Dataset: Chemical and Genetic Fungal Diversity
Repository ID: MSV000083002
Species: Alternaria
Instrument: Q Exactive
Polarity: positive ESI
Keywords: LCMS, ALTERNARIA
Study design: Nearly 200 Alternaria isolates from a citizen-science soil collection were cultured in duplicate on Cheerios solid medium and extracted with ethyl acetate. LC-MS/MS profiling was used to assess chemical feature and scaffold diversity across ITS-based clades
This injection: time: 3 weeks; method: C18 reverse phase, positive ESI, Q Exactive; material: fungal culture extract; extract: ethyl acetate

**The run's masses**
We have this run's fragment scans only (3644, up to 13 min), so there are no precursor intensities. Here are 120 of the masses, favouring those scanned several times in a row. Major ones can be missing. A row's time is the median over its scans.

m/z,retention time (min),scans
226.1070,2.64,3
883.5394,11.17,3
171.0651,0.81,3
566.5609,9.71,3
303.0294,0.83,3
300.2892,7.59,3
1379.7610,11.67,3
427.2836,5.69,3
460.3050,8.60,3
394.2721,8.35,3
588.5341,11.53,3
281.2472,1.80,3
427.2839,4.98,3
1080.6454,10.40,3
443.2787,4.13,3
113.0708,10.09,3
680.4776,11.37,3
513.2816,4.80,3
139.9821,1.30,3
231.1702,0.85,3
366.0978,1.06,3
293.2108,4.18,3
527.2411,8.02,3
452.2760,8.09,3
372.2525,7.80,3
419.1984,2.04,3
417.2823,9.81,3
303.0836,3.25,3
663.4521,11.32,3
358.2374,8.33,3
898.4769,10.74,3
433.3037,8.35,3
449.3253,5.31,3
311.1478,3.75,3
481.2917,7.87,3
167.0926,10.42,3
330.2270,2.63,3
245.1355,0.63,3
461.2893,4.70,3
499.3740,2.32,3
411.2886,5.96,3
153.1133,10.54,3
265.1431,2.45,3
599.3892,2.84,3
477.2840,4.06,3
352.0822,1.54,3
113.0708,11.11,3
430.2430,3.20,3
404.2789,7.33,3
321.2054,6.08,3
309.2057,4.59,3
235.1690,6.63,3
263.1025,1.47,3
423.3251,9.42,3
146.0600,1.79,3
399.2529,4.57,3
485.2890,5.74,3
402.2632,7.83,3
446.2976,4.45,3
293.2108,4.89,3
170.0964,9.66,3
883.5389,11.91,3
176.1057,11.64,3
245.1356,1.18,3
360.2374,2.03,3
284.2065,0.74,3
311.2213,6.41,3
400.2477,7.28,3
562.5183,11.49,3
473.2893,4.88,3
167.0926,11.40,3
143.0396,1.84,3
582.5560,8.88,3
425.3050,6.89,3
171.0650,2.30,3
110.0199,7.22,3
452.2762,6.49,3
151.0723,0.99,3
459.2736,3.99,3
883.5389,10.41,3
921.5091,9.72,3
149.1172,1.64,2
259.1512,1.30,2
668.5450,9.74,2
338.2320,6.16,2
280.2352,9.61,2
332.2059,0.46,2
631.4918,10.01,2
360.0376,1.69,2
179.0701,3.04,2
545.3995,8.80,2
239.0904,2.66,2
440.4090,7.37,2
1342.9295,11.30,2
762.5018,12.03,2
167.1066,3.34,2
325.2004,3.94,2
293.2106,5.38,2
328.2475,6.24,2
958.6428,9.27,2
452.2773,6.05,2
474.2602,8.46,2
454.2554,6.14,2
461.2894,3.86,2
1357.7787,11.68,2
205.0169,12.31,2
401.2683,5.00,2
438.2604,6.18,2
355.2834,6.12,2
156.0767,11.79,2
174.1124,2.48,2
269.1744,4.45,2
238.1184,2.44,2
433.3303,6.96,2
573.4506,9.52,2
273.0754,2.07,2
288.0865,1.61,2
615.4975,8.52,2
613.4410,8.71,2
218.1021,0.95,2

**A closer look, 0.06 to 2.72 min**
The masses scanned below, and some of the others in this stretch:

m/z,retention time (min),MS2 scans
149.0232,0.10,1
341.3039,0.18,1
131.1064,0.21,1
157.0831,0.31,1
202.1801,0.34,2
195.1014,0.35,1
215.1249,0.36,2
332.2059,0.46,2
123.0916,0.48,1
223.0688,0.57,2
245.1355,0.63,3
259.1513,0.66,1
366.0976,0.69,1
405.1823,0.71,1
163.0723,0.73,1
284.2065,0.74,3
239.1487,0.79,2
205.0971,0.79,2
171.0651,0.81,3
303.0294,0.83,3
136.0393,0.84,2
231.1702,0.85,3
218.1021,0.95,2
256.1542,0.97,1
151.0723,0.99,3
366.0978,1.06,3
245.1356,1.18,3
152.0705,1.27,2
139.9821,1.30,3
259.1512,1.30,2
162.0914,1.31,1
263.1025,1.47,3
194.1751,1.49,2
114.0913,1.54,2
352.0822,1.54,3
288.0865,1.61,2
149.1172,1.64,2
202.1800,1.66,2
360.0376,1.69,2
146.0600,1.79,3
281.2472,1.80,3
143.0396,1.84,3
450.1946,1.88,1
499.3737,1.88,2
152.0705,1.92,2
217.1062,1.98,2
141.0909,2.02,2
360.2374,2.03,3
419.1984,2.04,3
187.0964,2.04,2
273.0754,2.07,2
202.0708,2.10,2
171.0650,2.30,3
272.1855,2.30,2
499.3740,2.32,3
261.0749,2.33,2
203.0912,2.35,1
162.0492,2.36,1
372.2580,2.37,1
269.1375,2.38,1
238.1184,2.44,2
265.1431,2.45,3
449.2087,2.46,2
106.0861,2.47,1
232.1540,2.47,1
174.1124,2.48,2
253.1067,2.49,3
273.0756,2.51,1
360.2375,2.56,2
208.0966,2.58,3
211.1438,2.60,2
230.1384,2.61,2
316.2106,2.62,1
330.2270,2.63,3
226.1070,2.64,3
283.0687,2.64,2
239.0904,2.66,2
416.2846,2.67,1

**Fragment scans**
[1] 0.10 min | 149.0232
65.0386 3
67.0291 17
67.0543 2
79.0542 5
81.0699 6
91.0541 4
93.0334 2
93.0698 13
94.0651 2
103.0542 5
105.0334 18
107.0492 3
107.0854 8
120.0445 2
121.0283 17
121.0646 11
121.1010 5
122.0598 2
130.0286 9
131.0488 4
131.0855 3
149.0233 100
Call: Ion formula C8H5O3+; adduct and structure open.

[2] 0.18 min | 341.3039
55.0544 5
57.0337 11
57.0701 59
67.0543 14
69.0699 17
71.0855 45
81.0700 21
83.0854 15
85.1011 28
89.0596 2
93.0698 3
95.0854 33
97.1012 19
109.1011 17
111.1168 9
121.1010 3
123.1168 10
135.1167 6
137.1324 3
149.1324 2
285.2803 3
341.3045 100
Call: Probably MG 18:0, C21H42O4, as [M+H-H2O]+.
Fragment ions: 341.3045 C21H41O3+ (precursor); 149.1324 C11H17+; 137.1324 C10H17+; 135.1167 C10H15+; 123.1168 C9H15+; 111.1168 C8H15+; 109.1011 C8H13+; 97.1012 C7H13+; 95.0854 C7H11+; 93.0698 C7H9+; 85.1011 C6H13+; 83.0854 C6H11+; 81.0700 C6H9+; 71.0855 C5H11+; 69.0699 C5H9+; 67.0543 C5H7+; 57.0701 C4H9+; 57.0337 C3H5O+; 55.0544 C4H7+

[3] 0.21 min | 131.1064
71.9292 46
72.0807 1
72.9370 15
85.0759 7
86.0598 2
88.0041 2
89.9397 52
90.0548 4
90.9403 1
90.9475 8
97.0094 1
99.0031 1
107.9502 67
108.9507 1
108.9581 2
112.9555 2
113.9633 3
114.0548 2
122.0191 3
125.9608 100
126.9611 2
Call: Ion formula probably C7H15O2+. Some main peaks are unassigned, so the spectrum may be mixed.

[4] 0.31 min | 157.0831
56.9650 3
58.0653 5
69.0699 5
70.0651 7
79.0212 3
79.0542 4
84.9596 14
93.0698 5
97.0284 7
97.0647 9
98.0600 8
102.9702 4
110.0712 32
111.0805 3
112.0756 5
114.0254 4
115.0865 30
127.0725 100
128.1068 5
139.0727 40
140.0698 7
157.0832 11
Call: Tentatively [(4,6-diamino-1,3,5-triazin-2-yl)amino]methanol, Nc1nc(N)nc(NCO)n1 (C4H8N6O, [M+H]+).
Chance of each structure for C4H8N6O [M+H]+: 0.57 [(4,6-diamino-1,3,5-triazin-2-yl)amino]methanol, Nc1nc(N)nc(NCO)n1; 0.43 none of these

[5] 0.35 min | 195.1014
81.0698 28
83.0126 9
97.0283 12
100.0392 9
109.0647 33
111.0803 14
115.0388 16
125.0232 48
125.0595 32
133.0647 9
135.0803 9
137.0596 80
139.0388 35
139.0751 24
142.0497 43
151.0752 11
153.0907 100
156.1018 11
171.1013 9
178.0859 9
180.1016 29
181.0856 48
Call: C11H15O3+; most likely C11H14O3 as [M+H]+. No structure assigned.
Fragment ions: 181.0856 C10H13O3+; 153.0907 C9H13O2+; 151.0752 C9H11O2+; 139.0751 C8H11O2+; 139.0388 C7H7O3+; 137.0596 C8H9O2+; 135.0803 C9H11O+; 133.0647 C9H9O+; 125.0595 C7H9O2+; 125.0232 C6H5O3+; 115.0388 C5H7O3+; 111.0803 C7H11O+; 109.0647 C7H9O+; 97.0283 C5H5O2+; 83.0126 C4H3O2+; 81.0698 C6H9+

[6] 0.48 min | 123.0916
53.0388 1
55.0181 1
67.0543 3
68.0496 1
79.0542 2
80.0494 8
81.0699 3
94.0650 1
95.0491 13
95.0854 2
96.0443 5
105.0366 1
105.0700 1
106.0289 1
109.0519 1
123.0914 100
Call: C7H11N2+; most likely C7H10N2 as [M+H]+. No structure assigned.

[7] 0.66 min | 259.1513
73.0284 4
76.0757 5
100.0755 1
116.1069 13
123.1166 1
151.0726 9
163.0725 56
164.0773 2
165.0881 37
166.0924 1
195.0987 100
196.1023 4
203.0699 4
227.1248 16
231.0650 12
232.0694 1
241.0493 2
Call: C9H19N6O3+; most likely C9H18N6O3 as [M+H]+. No structure assigned. A better scan would help confirm this.
Chance of each structure for C9H18N6O3 [M+H]+: 0.37 COCNc1nc(NCOC)nc(NCOC)n1; 0.20 COCNc1nc(N)nc(N(COC)COC)n1; 0.43 none of these
Fragment ions: 227.1248 C8H15N6O2+; 195.0987 C7H11N6O+; 165.0881 C6H9N6+; 163.0725 C6H7N6+; 116.1069 C6H14NO+; 76.0757 C3H10NO+

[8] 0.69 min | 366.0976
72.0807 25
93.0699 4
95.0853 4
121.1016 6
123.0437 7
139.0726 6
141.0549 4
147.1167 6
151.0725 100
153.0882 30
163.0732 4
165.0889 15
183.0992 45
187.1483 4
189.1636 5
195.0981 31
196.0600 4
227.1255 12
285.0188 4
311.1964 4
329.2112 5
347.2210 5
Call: By mass alone: 147.1167 C11H15+, 123.0437 C7H7O2+, 72.0807 C4H10N+.

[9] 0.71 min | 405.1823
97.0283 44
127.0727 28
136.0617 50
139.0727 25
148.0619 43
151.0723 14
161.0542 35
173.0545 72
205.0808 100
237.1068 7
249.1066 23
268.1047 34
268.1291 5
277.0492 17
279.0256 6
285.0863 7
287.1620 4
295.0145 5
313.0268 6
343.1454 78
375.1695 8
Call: By mass alone: 148.0619 C6H6N5+, 136.0617 C5H6N5+, 97.0283 C5H5O2+. Commonly read as 136.0617 (protonated adenine), though other structures fit.

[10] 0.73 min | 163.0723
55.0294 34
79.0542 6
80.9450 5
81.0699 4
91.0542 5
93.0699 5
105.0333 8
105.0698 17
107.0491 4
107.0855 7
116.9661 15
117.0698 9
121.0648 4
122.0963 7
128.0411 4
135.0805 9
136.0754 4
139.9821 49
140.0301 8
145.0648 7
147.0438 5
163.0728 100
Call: By mass alone: 121.0648 C8H9O+, 107.0855 C8H11+, 107.0491 C7H7O+, 93.0699 C7H9+, 91.0542 C7H7+, 81.0699 C6H9+, 79.0542 C6H7+, 55.0294 C2H3N2+.

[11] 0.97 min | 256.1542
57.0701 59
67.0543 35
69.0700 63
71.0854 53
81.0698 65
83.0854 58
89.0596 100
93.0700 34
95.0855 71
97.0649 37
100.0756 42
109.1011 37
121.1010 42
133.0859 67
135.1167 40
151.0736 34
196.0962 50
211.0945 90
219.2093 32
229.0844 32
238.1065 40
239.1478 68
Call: Ion formula probably C13H22NO4+. A better scan would help confirm this.
Fragment ions: 196.0962 C10H14NO3+; 135.1167 C10H15+; 133.0859 C6H13O3+; 109.1011 C8H13+; 97.0649 C6H9O+; 95.0855 C7H11+; 93.0700 C7H9+; 89.0596 C4H9O2+; 83.0854 C6H11+; 81.0698 C6H9+; 71.0854 C5H11+; 69.0700 C5H9+; 67.0543 C5H7+; 57.0701 C4H9+

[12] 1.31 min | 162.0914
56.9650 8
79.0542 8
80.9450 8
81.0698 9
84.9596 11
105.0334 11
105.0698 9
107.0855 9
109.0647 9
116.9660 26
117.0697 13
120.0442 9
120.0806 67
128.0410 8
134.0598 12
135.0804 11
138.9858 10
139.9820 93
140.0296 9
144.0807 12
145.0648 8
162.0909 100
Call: Ion formula probably C10H12NO+.

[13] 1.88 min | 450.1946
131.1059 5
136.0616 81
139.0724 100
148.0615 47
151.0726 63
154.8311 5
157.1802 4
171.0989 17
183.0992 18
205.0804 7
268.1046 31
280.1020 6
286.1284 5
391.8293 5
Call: By mass alone: 148.0615 C6H6N5+, 136.0616 C5H6N5+. Commonly read as 136.0616 (protonated adenine), though other structures fit.

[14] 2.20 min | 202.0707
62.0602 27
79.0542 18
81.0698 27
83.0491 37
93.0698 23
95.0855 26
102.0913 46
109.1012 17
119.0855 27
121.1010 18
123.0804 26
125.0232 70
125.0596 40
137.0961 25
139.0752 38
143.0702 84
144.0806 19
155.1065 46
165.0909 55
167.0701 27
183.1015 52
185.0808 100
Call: Ion formula probably C8H12NO5+.

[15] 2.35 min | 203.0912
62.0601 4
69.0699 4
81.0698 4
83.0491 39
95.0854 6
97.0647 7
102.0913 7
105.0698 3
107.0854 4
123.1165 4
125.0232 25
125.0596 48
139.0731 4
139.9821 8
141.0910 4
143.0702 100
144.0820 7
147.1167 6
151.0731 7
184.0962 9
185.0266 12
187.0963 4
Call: C9H15O5+; most likely C9H14O5 as [M+H]+. No structure assigned.
Fragment ions: 143.0702 C7H11O3+; 141.0910 C8H13O2+; 125.0596 C7H9O2+; 125.0232 C6H5O3+; 97.0647 C6H9O+; 95.0854 C7H11+; 83.0491 C5H7O+; 81.0698 C6H9+

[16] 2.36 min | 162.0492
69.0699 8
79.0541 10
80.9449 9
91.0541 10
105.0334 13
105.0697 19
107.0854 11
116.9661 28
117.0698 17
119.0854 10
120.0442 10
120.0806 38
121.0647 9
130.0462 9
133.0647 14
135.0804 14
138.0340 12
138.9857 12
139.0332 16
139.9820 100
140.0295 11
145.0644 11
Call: By mass alone: 117.0698 C9H9+, 91.0541 C7H7+.

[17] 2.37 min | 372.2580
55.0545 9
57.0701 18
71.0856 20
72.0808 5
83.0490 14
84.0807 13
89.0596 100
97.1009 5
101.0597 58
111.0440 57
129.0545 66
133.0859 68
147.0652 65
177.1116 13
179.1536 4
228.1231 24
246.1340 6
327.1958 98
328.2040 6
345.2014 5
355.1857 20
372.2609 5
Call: Ion formula probably C16H38NO8+. Class: Organooxygen compounds. A better scan would help confirm this.
Chance of each structure for C16H34O8 [M+NH4]+: 0.30 CCOCCOCCOCCOCCOCCOCCOCCO; 0.70 none of these
Fragment ions: 372.2609 C16H38NO8+ (precursor); 177.1116 C8H17O4+; 147.0652 C6H11O4+; 133.0859 C6H13O3+; 129.0545 C6H9O3+; 111.0440 C6H7O2+; 101.0597 C5H9O2+; 97.1009 C7H13+; 89.0596 C4H9O2+; 83.0490 C5H7O+; 71.0856 C5H11+; 57.0701 C4H9+; 55.0545 C4H7+

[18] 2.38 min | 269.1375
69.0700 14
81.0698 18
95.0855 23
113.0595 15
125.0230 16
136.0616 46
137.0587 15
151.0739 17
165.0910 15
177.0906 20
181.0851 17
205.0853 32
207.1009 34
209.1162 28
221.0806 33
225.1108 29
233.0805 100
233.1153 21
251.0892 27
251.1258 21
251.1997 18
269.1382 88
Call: C14H21O5+; most likely C14H20O5 as [M+H]+. No structure assigned.
Chance of each structure for C14H20O5 [M+H]+: 0.10 COc1cc(C(C)=CC(C)(O)C(C)O)oc(=O)c1C; 0.05 Chenopodolan A, COC1=C(C)OC2OC(C)=CC(C(C)(O)C(C)O)=C12; 0.85 none of these
Fragment ions: 269.1382 C14H21O5+ (precursor); 221.0806 C12H13O4+; 209.1162 C12H17O3+; 207.1009 C12H15O3+; 205.0853 C12H13O3+; 181.0851 C10H13O3+; 177.0906 C11H13O2+; 165.0910 C10H13O2+; 137.0587 C8H9O2+; 125.0230 C6H5O3+; 113.0595 C6H9O2+; 95.0855 C7H11+; 81.0698 C6H9+; 69.0700 C5H9+

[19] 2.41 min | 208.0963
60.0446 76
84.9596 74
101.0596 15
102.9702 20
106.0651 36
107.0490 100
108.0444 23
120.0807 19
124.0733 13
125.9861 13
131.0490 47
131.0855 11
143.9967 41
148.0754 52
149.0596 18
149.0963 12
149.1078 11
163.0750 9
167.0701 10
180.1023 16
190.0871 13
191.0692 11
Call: Tentatively 3-acetamido-3-phenylpropanoic acid, CC(=O)NC(CC(=O)O)c1ccccc1 (C11H13NO3, [M+H]+).
Chance of each structure for C11H13NO3 [M+H]+: 0.56 3-acetamido-3-phenylpropanoic acid, CC(=O)NC(CC(=O)O)c1ccccc1; 0.44 none of these
Fragment ions: 191.0692 C11H11O3+; 180.1023 C10H14NO2+; 167.0701 C9H11O3+; 163.0750 C10H11O2+; 149.0963 C10H13O+; 149.0596 C9H9O2+; 148.0754 C9H10NO+; 131.0855 C10H11+; 131.0490 C9H7O+; 120.0807 C8H10N+; 108.0444 C6H6NO+; 107.0490 C7H7O+; 106.0651 C7H8N+; 101.0596 C5H9O2+; 60.0446 C2H6NO+

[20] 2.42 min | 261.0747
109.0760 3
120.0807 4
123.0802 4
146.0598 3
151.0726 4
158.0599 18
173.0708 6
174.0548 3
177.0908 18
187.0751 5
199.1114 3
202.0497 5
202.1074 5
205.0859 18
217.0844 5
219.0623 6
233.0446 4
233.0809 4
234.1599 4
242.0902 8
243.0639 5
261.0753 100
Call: Precursor loses H2O to 243.0639, CO to 233.0809, CO2 to 217.0844, C2H2O3 to 187.0751. By mass alone: 123.0802 C8H11O+, 109.0760 C6H9N2+.

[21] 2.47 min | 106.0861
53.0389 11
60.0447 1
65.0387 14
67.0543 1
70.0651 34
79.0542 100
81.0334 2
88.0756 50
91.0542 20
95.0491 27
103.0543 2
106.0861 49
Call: Ion formula C4H12NO2+; adduct and structure open.

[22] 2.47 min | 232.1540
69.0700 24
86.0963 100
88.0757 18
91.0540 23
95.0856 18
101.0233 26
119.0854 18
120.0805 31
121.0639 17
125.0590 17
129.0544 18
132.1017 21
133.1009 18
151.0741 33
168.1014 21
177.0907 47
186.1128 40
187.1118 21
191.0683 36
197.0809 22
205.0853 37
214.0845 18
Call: Ion formula C11H22NO4+; adduct and structure open. A better scan would help confirm this.
Fragment ions: 186.1128 C9H16NO3+; 168.1014 C9H14NO2+; 133.1009 C10H13+; 129.0544 C6H9O3+; 125.0590 C7H9O2+; 121.0639 C8H9O+; 119.0854 C9H11+; 101.0233 C4H5O3+; 95.0856 C7H11+; 91.0540 C7H7+; 69.0700 C5H9+

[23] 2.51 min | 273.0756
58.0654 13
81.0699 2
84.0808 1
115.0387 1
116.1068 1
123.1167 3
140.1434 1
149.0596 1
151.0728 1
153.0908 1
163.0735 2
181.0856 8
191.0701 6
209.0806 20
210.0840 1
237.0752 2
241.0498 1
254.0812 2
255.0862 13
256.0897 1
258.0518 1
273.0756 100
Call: C15H13O5+; most likely C15H12O5 as [M+H]+. No structure assigned.

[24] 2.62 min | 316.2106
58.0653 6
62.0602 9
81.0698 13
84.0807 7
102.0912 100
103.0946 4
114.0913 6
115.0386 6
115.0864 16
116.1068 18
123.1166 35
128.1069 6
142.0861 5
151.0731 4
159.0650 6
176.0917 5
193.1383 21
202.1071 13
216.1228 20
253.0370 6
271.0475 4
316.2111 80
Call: Tentatively COC(=O)CCC(=O)OCCN1C(C)(C)CC(O)CC1(C)C or a related isomer (C16H29NO5, [M+H]+).
Chance of each structure for C16H29NO5 [M+H]+: 0.20 COC(=O)CCC(=O)OCCN1C(C)(C)CC(O)CC1(C)C; 0.06 C=C(CC(=O)OC)OOCCN1C(C)(C)CC(O)CC1(C)C; 0.05 COC(=O)CCC(=O)OCCN1C(C)(C)CCC(O)C1(C)C; 0.03 COC(=O)CCC(=O)OC1CC(C)(C)N(CCO)C(C)(C)C1 (in silico); 0.66 none of these
Fragment ions: 316.2111 C16H30NO5+ (precursor); 216.1228 C10H18NO4+; 202.1071 C9H16NO4+; 176.0917 C7H14NO4+; 159.0650 C7H11O4+; 142.0861 C7H12NO2+; 128.1069 C7H14NO+; 123.1166 C9H15+; 116.1068 C6H14NO+; 115.0386 C5H7O3+; 114.0913 C6H12NO+; 102.0912 C5H12NO+; 84.0807 C5H10N+; 81.0698 C6H9+; 62.0602 C2H8NO+; 58.0653 C3H8N+

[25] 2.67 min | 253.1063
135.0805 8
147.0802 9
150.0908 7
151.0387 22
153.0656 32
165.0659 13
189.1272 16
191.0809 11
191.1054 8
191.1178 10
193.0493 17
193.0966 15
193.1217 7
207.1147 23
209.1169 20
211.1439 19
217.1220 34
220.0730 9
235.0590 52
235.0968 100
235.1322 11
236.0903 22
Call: Ion formula probably C13H17O5+.

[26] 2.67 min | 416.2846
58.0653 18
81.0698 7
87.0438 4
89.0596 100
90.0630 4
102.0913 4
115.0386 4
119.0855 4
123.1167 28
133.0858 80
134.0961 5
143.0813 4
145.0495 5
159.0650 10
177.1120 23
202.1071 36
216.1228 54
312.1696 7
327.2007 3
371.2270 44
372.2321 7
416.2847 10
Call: Ion formula probably C18H42NO9+. A better scan would help confirm this.
Fragment ions: 416.2847 C18H42NO9+ (precursor); 371.2270 C16H35O9+; 216.1228 C10H18NO4+; 202.1071 C9H16NO4+; 177.1120 C8H17O4+; 159.0650 C7H11O4+; 145.0495 C6H9O4+; 133.0858 C6H13O3+; 123.1167 C9H15+; 115.0386 C5H7O3+; 89.0596 C4H9O2+; 87.0438 C4H7O2+; 81.0698 C6H9+

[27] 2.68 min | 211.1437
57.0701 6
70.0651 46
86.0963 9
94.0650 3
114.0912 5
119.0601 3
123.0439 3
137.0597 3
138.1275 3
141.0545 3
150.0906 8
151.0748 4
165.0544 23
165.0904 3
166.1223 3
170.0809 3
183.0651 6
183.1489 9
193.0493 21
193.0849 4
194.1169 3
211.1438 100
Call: Tentatively Cyclo(proline-leucine), CC(C)CC1NC(=O)C2CCCN2C1=O or a related isomer (C11H18N2O2, [M+H]+).
Chance of each structure for C11H18N2O2 [M+H]+: 0.40 Cyclo(proline-leucine), CC(C)CC1NC(=O)C2CCCN2C1=O; 0.06 CC(C)CC1C(=O)NC2CCCN2C1=O; 0.54 none of these
Fragment ions: 211.1438 C11H19N2O2+ (precursor); 194.1169 C11H16NO2+; 183.1489 C10H19N2O+; 166.1223 C10H16NO+; 165.0904 C10H13O2+; 151.0748 C9H11O2+; 150.0906 C9H12NO+; 138.1275 C9H16N+; 137.0597 C8H9O2+; 123.0439 C7H7O2+; 114.0912 C6H12NO+; 94.0650 C6H8N+; 86.0963 C5H12N+; 70.0651 C4H8N+; 57.0701 C4H9+

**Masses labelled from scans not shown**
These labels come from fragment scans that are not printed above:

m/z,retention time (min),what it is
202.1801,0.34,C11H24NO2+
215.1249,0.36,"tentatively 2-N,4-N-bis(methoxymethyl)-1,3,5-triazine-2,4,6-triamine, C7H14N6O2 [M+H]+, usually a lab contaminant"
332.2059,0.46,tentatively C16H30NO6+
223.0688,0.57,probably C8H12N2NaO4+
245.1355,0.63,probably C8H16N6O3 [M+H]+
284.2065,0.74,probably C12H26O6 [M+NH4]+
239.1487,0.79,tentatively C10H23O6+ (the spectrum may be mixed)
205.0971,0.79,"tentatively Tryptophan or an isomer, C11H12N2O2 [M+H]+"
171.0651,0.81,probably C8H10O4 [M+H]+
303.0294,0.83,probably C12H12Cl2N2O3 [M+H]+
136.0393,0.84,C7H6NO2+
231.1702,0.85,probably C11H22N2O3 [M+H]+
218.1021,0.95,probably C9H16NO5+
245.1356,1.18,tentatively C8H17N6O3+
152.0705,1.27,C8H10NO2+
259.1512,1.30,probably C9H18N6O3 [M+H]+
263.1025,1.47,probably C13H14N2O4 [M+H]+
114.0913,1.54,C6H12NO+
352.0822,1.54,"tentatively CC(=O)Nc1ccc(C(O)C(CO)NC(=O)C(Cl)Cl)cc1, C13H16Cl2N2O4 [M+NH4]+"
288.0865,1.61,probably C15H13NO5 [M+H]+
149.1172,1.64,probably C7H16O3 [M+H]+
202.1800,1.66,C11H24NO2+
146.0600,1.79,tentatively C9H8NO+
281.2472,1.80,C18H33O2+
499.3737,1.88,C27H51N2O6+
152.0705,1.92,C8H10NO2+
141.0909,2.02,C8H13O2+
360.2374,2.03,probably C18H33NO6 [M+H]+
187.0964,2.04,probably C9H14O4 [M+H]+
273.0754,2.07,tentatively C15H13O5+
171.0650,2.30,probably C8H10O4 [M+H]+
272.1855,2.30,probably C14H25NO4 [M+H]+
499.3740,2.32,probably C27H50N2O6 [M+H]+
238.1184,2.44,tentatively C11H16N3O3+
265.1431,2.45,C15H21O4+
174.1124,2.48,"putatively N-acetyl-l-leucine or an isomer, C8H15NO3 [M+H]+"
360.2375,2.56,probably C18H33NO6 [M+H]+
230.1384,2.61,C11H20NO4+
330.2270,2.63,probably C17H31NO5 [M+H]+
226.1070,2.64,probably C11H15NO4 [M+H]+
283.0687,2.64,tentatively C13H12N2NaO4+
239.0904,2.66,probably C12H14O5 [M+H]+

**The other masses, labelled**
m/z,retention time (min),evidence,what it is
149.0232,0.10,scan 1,probably C8H5O3+
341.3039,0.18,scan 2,"likely MG 18:0, C21H42O4 [M+H-H2O]+"
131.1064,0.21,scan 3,tentatively C7H15O2+ (the spectrum may be mixed)
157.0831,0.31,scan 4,"tentatively [(4,6-diamino-1,3,5-triazin-2-yl)amino]methanol, C4H8N6O [M+H]+"
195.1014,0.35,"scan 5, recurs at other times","probably C11H14O3 [M+H]+ (perhaps background, or a peak's tail)"
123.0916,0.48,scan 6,probably C7H10N2 [M+H]+
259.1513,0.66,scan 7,probably C9H18N6O3 [M+H]+
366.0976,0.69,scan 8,no label
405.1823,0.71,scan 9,no label
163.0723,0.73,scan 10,no label
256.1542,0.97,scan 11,tentatively C13H22NO4+
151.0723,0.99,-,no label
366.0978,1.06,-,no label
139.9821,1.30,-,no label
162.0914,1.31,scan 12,tentatively C10H12NO+
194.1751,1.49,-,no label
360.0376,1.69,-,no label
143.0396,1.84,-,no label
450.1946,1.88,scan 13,no label
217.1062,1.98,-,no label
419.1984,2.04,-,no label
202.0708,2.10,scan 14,tentatively C8H12NO5+
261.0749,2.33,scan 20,no label
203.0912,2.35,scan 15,probably C9H14O5 [M+H]+
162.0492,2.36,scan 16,no label
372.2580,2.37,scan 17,tentatively C16H38NO8+
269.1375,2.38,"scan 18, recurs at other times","probably C14H20O5 [M+H]+ (perhaps background, or a peak's tail)"
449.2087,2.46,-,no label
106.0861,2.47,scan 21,probably C4H12NO2+
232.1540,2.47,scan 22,probably C11H22NO4+
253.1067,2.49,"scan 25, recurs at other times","tentatively C13H17O5+ (perhaps background, or a peak's tail)"
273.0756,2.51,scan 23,probably C15H12O5 [M+H]+
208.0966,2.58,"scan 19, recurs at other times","tentatively 3-acetamido-3-phenylpropanoic acid, C11H13NO3 [M+H]+ (perhaps background, or a peak's tail)"
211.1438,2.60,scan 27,"tentatively Cyclo(proline-leucine) or an isomer, C11H18N2O2 [M+H]+"
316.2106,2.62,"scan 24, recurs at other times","tentatively COC(=O)CCC(=O)OCCN1C(C)(C)CC(O)CC1(C)C or an isomer, C16H29NO5 [M+H]+, usually a lab contaminant (perhaps background, or a peak's tail)"
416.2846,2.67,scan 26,tentatively C18H42NO9+